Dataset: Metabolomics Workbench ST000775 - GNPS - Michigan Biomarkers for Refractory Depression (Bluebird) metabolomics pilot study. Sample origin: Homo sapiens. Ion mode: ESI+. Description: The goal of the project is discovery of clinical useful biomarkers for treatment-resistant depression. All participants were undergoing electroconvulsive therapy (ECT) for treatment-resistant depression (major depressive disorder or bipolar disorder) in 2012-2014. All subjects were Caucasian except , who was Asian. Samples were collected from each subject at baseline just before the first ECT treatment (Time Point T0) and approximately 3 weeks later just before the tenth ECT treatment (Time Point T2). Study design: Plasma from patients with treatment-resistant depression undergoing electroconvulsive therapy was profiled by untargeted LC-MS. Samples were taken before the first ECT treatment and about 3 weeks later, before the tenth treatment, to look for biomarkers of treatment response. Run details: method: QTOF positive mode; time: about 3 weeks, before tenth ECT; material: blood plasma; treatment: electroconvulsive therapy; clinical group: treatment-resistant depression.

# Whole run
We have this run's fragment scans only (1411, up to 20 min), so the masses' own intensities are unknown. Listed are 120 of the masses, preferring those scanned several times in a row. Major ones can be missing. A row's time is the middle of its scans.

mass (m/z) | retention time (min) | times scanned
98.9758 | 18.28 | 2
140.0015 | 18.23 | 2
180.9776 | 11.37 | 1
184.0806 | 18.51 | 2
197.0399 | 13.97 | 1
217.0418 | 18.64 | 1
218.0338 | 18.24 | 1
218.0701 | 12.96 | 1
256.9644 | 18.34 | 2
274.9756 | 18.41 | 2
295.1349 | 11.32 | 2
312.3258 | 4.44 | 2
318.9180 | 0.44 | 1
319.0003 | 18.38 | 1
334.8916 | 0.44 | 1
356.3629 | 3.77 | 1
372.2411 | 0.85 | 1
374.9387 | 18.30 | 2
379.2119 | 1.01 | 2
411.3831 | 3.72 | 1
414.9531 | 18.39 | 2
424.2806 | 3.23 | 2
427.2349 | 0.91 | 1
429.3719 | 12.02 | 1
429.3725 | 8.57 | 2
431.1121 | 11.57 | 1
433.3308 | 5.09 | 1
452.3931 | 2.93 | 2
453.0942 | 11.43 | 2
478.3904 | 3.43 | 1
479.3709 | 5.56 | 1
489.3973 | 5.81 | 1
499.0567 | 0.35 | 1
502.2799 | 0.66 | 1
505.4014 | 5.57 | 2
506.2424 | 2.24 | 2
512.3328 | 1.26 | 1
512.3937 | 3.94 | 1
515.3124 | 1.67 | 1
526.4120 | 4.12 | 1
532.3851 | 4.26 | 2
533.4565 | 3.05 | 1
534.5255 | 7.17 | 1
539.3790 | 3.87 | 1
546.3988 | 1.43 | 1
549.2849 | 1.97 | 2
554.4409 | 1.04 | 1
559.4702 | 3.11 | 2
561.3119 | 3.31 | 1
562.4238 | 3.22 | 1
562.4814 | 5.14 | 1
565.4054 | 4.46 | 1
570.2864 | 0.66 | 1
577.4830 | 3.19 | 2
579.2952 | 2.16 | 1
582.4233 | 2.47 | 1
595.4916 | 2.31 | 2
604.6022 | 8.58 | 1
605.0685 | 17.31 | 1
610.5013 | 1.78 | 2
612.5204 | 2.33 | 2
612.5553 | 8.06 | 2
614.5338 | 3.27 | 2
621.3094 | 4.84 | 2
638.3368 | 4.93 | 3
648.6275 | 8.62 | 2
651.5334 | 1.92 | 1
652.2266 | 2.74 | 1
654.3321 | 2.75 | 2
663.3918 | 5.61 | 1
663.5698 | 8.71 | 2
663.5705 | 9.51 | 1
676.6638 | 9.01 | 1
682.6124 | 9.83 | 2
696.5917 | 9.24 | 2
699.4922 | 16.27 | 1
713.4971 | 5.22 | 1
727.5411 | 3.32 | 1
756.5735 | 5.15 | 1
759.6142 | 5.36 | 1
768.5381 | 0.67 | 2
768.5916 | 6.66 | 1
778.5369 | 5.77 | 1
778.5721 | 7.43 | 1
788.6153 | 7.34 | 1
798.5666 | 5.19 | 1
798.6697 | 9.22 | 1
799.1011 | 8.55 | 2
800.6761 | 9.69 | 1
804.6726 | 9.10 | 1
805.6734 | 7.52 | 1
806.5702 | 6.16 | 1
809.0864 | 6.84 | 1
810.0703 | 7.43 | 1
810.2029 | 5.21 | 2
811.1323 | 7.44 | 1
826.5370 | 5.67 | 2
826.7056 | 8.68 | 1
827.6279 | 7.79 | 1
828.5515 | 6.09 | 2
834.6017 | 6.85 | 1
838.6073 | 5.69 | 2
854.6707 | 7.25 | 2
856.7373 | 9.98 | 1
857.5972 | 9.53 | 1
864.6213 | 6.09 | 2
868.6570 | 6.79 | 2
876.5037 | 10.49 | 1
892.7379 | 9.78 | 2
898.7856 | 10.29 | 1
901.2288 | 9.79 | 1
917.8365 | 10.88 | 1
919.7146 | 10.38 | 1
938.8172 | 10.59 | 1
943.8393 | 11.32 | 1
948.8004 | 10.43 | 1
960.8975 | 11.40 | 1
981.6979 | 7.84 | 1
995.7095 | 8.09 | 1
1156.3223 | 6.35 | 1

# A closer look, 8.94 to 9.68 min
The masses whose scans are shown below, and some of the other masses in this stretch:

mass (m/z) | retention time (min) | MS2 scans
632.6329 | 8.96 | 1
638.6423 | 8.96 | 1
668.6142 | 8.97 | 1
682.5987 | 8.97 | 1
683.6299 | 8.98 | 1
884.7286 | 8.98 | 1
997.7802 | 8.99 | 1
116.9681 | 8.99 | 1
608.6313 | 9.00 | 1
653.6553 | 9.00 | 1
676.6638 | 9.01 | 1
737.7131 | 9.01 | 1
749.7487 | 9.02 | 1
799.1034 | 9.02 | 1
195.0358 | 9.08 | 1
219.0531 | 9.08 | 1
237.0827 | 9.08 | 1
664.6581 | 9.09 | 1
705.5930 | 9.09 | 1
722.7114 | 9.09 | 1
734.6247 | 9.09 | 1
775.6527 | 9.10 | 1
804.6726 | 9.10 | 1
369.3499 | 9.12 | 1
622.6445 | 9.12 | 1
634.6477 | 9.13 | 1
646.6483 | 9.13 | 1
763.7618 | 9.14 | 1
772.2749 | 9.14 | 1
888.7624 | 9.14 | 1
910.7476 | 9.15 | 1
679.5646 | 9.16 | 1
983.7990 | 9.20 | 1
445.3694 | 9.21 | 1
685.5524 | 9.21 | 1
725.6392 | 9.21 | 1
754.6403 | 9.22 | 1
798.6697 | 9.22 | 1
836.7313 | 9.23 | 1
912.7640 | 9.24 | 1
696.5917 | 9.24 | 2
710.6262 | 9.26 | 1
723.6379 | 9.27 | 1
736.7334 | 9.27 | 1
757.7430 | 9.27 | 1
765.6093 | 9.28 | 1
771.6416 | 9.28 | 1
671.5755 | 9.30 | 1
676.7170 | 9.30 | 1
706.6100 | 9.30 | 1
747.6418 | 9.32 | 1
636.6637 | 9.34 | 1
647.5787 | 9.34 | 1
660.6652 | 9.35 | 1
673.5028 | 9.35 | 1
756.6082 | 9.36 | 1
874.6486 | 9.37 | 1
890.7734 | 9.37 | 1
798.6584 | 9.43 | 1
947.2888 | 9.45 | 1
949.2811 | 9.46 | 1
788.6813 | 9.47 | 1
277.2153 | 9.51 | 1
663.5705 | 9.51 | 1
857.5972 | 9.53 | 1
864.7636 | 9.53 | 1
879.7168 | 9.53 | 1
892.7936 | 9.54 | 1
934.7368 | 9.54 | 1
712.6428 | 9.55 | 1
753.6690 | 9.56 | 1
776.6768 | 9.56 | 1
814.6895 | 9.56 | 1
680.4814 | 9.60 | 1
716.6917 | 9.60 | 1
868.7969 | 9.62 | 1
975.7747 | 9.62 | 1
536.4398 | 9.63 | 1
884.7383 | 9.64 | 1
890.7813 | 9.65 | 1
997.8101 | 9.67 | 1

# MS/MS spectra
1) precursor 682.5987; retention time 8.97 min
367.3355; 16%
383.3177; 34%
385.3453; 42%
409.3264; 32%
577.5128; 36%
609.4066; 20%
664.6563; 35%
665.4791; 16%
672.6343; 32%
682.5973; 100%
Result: Best ion formula, uncertain: C41H80NO6+.

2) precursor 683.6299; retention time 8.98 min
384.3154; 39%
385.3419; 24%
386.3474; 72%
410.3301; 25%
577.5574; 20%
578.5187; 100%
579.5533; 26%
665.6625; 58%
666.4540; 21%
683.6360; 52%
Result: Not annotated.

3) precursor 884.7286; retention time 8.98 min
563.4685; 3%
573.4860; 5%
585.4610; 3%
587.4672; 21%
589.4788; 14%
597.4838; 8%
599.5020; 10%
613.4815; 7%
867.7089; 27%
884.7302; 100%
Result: Likely formula C55H94O7 ([M+NH4]+, ion C55H98NO7+).
Annotated peaks: m/z 563.4685 C35H63O5+; m/z 573.4860 C37H65O4+; m/z 587.4672 C37H63O5+; m/z 599.5020 C39H67O4+; m/z 613.4815 C39H65O5+; m/z 867.7089 C55H95O7+; m/z 884.7302 C55H98NO7+ (precursor)

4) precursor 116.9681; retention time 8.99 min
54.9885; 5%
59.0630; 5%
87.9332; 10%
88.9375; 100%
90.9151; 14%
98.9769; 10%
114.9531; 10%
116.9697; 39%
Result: Likely inorganic or metal-containing ion.

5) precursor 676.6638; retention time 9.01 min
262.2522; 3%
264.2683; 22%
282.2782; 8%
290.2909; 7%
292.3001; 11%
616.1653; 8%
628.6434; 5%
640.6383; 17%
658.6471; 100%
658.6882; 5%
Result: Tentatively the lipid Cer 44:2;O2 (C44H85NO3, [M+H]+). A better scan would help confirm this.
Annotated peaks: m/z 264.2683 C18H34N+; m/z 282.2782 C18H36NO+; m/z 292.3001 C20H38N+; m/z 628.6434 C43H82NO+; m/z 640.6383 C44H82NO+; m/z 658.6471 C44H84NO2+

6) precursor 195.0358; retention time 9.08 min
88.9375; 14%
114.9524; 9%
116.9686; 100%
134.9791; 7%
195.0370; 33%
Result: Likely inorganic or metal-containing ion.

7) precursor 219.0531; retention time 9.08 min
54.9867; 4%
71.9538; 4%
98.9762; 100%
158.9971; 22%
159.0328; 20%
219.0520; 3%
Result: Likely metal adduct ion.

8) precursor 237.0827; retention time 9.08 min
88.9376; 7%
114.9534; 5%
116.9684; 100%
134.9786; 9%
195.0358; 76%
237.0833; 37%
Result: Likely inorganic or metal-containing ion.

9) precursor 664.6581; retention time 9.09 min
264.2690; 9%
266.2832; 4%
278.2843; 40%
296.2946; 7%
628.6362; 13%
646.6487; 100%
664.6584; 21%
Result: The ion is C43H86NO3+.
Annotated peaks: m/z 264.2690 C18H34N+; m/z 266.2832 C18H36N+; m/z 278.2843 C19H36N+; m/z 296.2946 C19H38NO+; m/z 646.6487 C43H84NO2+; m/z 664.6584 C43H86NO3+ (precursor)

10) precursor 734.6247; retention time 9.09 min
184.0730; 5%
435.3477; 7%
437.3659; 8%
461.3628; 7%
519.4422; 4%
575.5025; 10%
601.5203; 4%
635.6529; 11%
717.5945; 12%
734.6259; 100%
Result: Precursor ion composition C45H84NO6+; no structure assigned.
Annotated peaks: m/z 435.3477 C27H47O4+; m/z 437.3659 C27H49O4+; m/z 461.3628 C29H49O4+; m/z 519.4422 C33H59O4+; m/z 575.5025 C37H67O4+; m/z 601.5203 C39H69O4+; m/z 734.6259 C45H84NO6+ (precursor)

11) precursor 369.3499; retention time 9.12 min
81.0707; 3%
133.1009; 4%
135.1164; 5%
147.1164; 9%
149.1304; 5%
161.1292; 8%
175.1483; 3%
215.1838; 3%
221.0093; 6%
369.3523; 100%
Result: Best ion formula, uncertain: C27H45+.

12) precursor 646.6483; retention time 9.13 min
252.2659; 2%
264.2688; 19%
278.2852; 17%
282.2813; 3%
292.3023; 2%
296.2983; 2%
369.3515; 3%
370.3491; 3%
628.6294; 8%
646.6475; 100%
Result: The ion is C43H84NO2+. Another ion of the same compound would help confirm this.
Annotated peaks: m/z 264.2688 C18H34N+; m/z 278.2852 C19H36N+; m/z 282.2813 C18H36NO+; m/z 646.6475 C43H84NO2+ (precursor)

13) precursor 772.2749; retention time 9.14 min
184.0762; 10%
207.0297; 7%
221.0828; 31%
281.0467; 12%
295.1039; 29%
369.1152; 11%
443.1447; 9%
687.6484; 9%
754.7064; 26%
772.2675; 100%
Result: Likely siloxane background ion.

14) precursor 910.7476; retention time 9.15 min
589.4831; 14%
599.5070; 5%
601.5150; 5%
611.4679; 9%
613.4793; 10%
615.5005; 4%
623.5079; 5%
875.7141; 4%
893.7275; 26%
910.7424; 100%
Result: Mass differences fit H2O + NH3 to 875.7141. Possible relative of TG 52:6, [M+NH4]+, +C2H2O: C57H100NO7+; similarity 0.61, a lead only.

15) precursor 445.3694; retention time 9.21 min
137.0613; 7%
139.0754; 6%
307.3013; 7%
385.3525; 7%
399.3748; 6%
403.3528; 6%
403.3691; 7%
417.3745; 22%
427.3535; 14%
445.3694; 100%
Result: The ion is C29H49O3+. A better scan would help confirm this.

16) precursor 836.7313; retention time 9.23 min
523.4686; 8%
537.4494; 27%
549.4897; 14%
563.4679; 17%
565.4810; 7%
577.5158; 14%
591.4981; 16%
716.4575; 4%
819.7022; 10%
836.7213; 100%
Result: Likely formula C51H94O7 ([M+NH4]+, ion C51H98NO7+).
Annotated peaks: m/z 537.4494 C33H61O5+; m/z 549.4897 C35H65O4+; m/z 563.4679 C35H63O5+; m/z 565.4810 C35H65O5+; m/z 591.4981 C37H67O5+

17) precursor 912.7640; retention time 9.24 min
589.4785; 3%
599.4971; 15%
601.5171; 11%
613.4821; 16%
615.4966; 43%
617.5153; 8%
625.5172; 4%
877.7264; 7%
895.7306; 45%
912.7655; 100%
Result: The ion is C57H102NO7+.
Annotated peaks: m/z 601.5171 C39H69O4+; m/z 613.4821 C39H65O5+; m/z 615.4966 C39H67O5+; m/z 617.5153 C39H69O5+; m/z 625.5172 C41H69O4+; m/z 877.7264 C57H97O6+; m/z 912.7655 C57H102NO7+ (precursor)

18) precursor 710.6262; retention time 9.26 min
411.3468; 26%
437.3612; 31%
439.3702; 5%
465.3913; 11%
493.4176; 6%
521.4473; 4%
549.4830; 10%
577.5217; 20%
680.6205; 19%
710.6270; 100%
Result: The ion is C43H84NO6+.
Annotated peaks: m/z 411.3468 C25H47O4+; m/z 437.3612 C27H49O4+; m/z 521.4473 C32H59NO4+•; m/z 577.5217 C37H69O4+; m/z 680.6205 C42H82NO5+; m/z 710.6270 C43H84NO6+ (precursor)

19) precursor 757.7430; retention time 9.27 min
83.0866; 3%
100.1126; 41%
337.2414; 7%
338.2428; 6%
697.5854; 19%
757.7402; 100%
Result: By mass alone: 100.1126 C6H14N+, 83.0866 C6H11+.

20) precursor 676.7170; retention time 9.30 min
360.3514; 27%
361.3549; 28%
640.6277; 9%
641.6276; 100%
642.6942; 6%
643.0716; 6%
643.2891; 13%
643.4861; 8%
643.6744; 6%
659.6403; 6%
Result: Likely inorganic or metal-containing ion.

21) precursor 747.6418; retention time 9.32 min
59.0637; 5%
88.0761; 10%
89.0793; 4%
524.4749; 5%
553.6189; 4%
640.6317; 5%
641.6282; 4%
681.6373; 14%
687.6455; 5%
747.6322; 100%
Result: By mass alone: 88.0761 C4H10NO+.

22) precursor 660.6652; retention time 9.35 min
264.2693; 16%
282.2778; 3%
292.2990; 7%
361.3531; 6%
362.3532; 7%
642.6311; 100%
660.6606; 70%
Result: Formula candidates: C44H86NO2+ 0.77. If C44H86NO2+: assigned ions: 292.2990 C20H38N+, 264.2693 C18H34N+.

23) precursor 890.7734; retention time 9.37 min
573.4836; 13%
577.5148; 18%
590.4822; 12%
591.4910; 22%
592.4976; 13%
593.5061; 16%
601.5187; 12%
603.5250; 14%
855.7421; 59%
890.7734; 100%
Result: Mass differences fit H2O + NH3 to 855.7421.

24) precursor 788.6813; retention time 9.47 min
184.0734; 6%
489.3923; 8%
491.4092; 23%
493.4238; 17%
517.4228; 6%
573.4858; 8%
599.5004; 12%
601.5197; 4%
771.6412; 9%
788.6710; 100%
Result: Likely formula C49H86O6 ([M+NH4]+, ion C49H90NO6+).
Annotated peaks: m/z 489.3923 C31H53O4+; m/z 491.4092 C31H55O4+; m/z 493.4238 C31H57O4+; m/z 573.4858 C37H65O4+; m/z 601.5197 C39H69O4+; m/z 788.6710 C49H90NO6+ (precursor)

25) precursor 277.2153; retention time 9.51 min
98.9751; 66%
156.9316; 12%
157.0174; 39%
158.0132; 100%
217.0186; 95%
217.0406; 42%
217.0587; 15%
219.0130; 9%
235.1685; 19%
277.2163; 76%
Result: Best ion formula, uncertain: C18H29O2+. This spectrum alone may not be enough to confirm it. Much of the strong signal is not assigned to this ion.

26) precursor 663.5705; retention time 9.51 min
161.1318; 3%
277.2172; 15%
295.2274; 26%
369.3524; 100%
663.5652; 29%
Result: Likely formula C45H74O3 ([M+H]+, ion C45H75O3+). Likely class: Steroids and steroid derivatives.
Annotated peaks: m/z 277.2172 C18H29O2+; m/z 295.2274 C18H31O3+; m/z 369.3524 C27H45+; m/z 663.5652 C45H75O3+ (precursor)
Structure candidates for C45H74O3 [M+H]+, most likely first: CCCCCc1oc(CCCCCCC(=O)OC2CCC3(C)C(=CCC4C3CCC3(C)C(C(C)CCCC(C)C)CCC43)C2)c(C)c1C: 14%; not listed: 86%

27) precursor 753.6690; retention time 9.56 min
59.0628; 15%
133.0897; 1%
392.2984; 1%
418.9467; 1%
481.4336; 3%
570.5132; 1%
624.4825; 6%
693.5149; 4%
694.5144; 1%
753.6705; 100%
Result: Best ion formula, uncertain: C45H89N2O6+. Another ion of the same compound would help confirm this.

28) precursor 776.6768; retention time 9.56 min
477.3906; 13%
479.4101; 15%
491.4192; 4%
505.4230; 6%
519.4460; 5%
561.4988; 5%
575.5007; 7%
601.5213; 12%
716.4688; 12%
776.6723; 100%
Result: Level 4: C48H90NO6+.
Annotated peaks: m/z 479.4101 C30H55O4+; m/z 601.5213 C39H69O4+; m/z 776.6723 C48H90NO6+ (precursor)

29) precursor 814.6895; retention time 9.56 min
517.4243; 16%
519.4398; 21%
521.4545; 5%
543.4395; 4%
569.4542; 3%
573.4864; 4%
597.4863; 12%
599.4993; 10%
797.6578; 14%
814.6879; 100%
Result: Precursor ion composition C51H92NO6+; no structure assigned.
Annotated peaks: m/z 517.4243 C33H57O4+; m/z 519.4398 C33H59O4+; m/z 521.4545 C33H61O4+; m/z 543.4395 C35H59O4+; m/z 569.4542 C37H61O4+; m/z 573.4864 C37H65O4+; m/z 597.4863 C39H65O4+; m/z 814.6879 C51H92NO6+ (precursor)

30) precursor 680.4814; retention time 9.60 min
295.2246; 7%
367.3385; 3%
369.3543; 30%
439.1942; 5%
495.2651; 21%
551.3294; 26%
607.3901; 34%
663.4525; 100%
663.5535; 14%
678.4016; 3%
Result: Tentatively Tris(2,4-di-tert-butylphenyl)phosphate, CC(C)(C)c1ccc(OP(=O)(Oc2ccc(C(C)(C)C)cc2C(C)(C)C)Oc2ccc(C(C)(C)C)cc2C(C)(C)C)c(C(C)(C)C)c1 (C42H63O4P, [M+NH4]+).
Annotated peaks: m/z 369.3543 C27H45+; m/z 495.2651 C30H40O4P+; m/z 551.3294 C34H48O4P+; m/z 607.3901 C38H56O4P+; m/z 663.4525 C42H64O4P+
Structure candidates for C42H63O4P [M+NH4]+, most likely first: Tris(2,4-di-tert-butylphenyl)phosphate, CC(C)(C)c1ccc(OP(=O)(Oc2ccc(C(C)(C)C)cc2C(C)(C)C)Oc2ccc(C(C)(C)C)cc2C(C)(C)C)c(C(C)(C)C)c1: 61%; tris(3,5-ditert-butylphenyl) phosphate, CC(C)(C)c1cc(OP(=O)(Oc2cc(C(C)(C)C)cc(C(C)(C)C)c2)Oc2cc(C(C)(C)C)cc(C(C)(C)C)c2)cc(C(C)(C)C)c1: 4%; not listed: 35%

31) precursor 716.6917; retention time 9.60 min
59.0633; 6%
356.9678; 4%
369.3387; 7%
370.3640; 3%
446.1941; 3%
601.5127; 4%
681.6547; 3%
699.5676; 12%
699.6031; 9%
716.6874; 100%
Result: Mass differences fit H2O + NH3 to 681.6547.

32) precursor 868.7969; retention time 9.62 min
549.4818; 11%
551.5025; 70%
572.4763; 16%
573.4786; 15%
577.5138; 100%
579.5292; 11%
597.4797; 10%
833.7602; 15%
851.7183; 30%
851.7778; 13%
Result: Best ion formula, uncertain: C53H106NO7+.

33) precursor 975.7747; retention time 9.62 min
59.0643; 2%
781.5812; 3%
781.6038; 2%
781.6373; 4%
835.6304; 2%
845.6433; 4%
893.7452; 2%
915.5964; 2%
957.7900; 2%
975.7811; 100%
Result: Best ion formula, uncertain: C61H103N2O7+. Another ion of the same compound would help confirm this.

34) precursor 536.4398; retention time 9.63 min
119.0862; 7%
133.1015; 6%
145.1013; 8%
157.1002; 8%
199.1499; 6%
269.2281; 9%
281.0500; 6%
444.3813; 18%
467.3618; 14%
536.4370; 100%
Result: By mass alone: 145.1013 C11H13+, 133.1015 C10H13+, 119.0862 C9H11+.

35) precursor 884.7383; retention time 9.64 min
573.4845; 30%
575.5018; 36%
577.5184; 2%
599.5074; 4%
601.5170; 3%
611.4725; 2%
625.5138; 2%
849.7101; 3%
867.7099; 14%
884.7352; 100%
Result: Best ion formula, uncertain: C55H98NO7+.
Annotated peaks: m/z 575.5018 C37H67O4+; m/z 577.5184 C37H69O4+; m/z 599.5074 C39H67O4+; m/z 601.5170 C39H69O4+; m/z 867.7099 C55H95O7+; m/z 884.7352 C55H98NO7+ (precursor)

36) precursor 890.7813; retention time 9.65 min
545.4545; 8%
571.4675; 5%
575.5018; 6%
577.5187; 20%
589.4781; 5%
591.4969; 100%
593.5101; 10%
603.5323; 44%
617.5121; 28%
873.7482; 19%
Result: Best ion formula, uncertain: C55H104NO7+.
Annotated peaks: m/z 545.4545 C35H61O4+; m/z 575.5018 C37H67O4+; m/z 577.5187 C37H69O4+; m/z 591.4969 C37H67O5+; m/z 617.5121 C39H69O5+

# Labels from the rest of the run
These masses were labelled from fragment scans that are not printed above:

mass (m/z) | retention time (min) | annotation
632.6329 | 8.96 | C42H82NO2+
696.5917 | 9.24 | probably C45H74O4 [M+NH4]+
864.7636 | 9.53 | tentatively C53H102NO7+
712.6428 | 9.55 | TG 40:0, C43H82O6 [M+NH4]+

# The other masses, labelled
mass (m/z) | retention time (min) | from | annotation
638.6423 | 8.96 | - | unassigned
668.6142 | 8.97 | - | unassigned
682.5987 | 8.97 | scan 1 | tentatively C41H80NO6+
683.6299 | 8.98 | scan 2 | unassigned
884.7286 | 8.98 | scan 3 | probably C55H94O7 [M+NH4]+
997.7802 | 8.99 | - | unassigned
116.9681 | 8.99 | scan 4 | probably an inorganic or metal-containing ion
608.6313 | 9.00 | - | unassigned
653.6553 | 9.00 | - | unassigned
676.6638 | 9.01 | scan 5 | tentatively Cer 44:2;O2, C44H85NO3 [M+H]+
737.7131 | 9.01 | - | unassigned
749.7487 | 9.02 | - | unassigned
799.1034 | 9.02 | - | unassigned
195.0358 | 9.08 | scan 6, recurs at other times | probably an inorganic or metal-containing ion (perhaps background, or a peak's tail)
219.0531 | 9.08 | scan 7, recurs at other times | probably a metal adduct ion (perhaps background, or a peak's tail)
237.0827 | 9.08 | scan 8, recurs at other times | probably an inorganic or metal-containing ion (perhaps background, or a peak's tail)
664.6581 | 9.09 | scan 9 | C43H86NO3+
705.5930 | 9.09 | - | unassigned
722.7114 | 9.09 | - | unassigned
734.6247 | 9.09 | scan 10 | C45H84NO6+
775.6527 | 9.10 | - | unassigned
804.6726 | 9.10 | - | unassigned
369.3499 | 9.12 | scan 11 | tentatively C27H45+
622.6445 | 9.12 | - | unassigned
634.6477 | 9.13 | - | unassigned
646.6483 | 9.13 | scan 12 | probably C43H84NO2+
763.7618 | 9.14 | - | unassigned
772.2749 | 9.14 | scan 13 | probably a siloxane background ion
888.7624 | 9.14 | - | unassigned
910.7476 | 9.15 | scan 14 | unassigned
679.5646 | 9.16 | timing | probably [M+H]+ of the molecule that gives 696.5917 (C45H74O4)
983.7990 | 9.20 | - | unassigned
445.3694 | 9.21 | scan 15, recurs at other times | probably C29H49O3+ (perhaps background, or a peak's tail)
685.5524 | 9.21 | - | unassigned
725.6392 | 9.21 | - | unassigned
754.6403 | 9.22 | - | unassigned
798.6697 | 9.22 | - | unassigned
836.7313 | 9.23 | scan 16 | probably C51H94O7 [M+NH4]+
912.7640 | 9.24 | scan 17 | C57H102NO7+
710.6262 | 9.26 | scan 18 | C43H84NO6+
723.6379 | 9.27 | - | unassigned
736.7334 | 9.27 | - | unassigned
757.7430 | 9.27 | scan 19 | unassigned
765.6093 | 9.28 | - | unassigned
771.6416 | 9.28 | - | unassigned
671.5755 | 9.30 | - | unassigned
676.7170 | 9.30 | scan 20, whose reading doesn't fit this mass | unassigned
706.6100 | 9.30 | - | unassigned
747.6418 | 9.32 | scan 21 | unassigned
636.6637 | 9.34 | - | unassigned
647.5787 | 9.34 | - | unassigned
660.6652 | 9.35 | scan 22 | unassigned
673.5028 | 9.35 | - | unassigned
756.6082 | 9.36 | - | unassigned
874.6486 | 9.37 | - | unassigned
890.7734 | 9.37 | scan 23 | unassigned
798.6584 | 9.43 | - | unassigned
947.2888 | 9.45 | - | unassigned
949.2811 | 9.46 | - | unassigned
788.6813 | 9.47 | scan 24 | probably C49H86O6 [M+NH4]+
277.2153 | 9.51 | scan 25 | tentatively C18H29O2+ (the spectrum may be mixed)
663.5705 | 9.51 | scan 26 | probably C45H74O3 [M+H]+
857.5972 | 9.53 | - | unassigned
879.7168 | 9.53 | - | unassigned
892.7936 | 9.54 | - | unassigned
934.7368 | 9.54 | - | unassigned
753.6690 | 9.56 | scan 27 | tentatively C45H89N2O6+
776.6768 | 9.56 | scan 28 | C48H90NO6+
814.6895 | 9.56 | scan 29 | C51H92NO6+
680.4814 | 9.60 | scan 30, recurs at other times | tentatively Tris(2,4-di-tert-butylphenyl)phosphate, C42H63O4P [M+NH4]+, usually a lab contaminant (perhaps background, or a peak's tail)
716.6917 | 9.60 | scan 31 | unassigned
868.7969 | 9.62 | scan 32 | tentatively C53H106NO7+
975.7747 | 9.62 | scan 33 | tentatively C61H103N2O7+
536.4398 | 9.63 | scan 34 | unassigned
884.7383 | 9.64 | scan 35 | tentatively C55H98NO7+
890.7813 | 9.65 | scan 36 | tentatively C55H104NO7+
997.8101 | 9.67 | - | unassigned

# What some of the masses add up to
- At 9.24 min, 2 masses probably come from one molecule, C45H74O4: 696.5917 [M+NH4]+ and 679.5646 [M+H]+.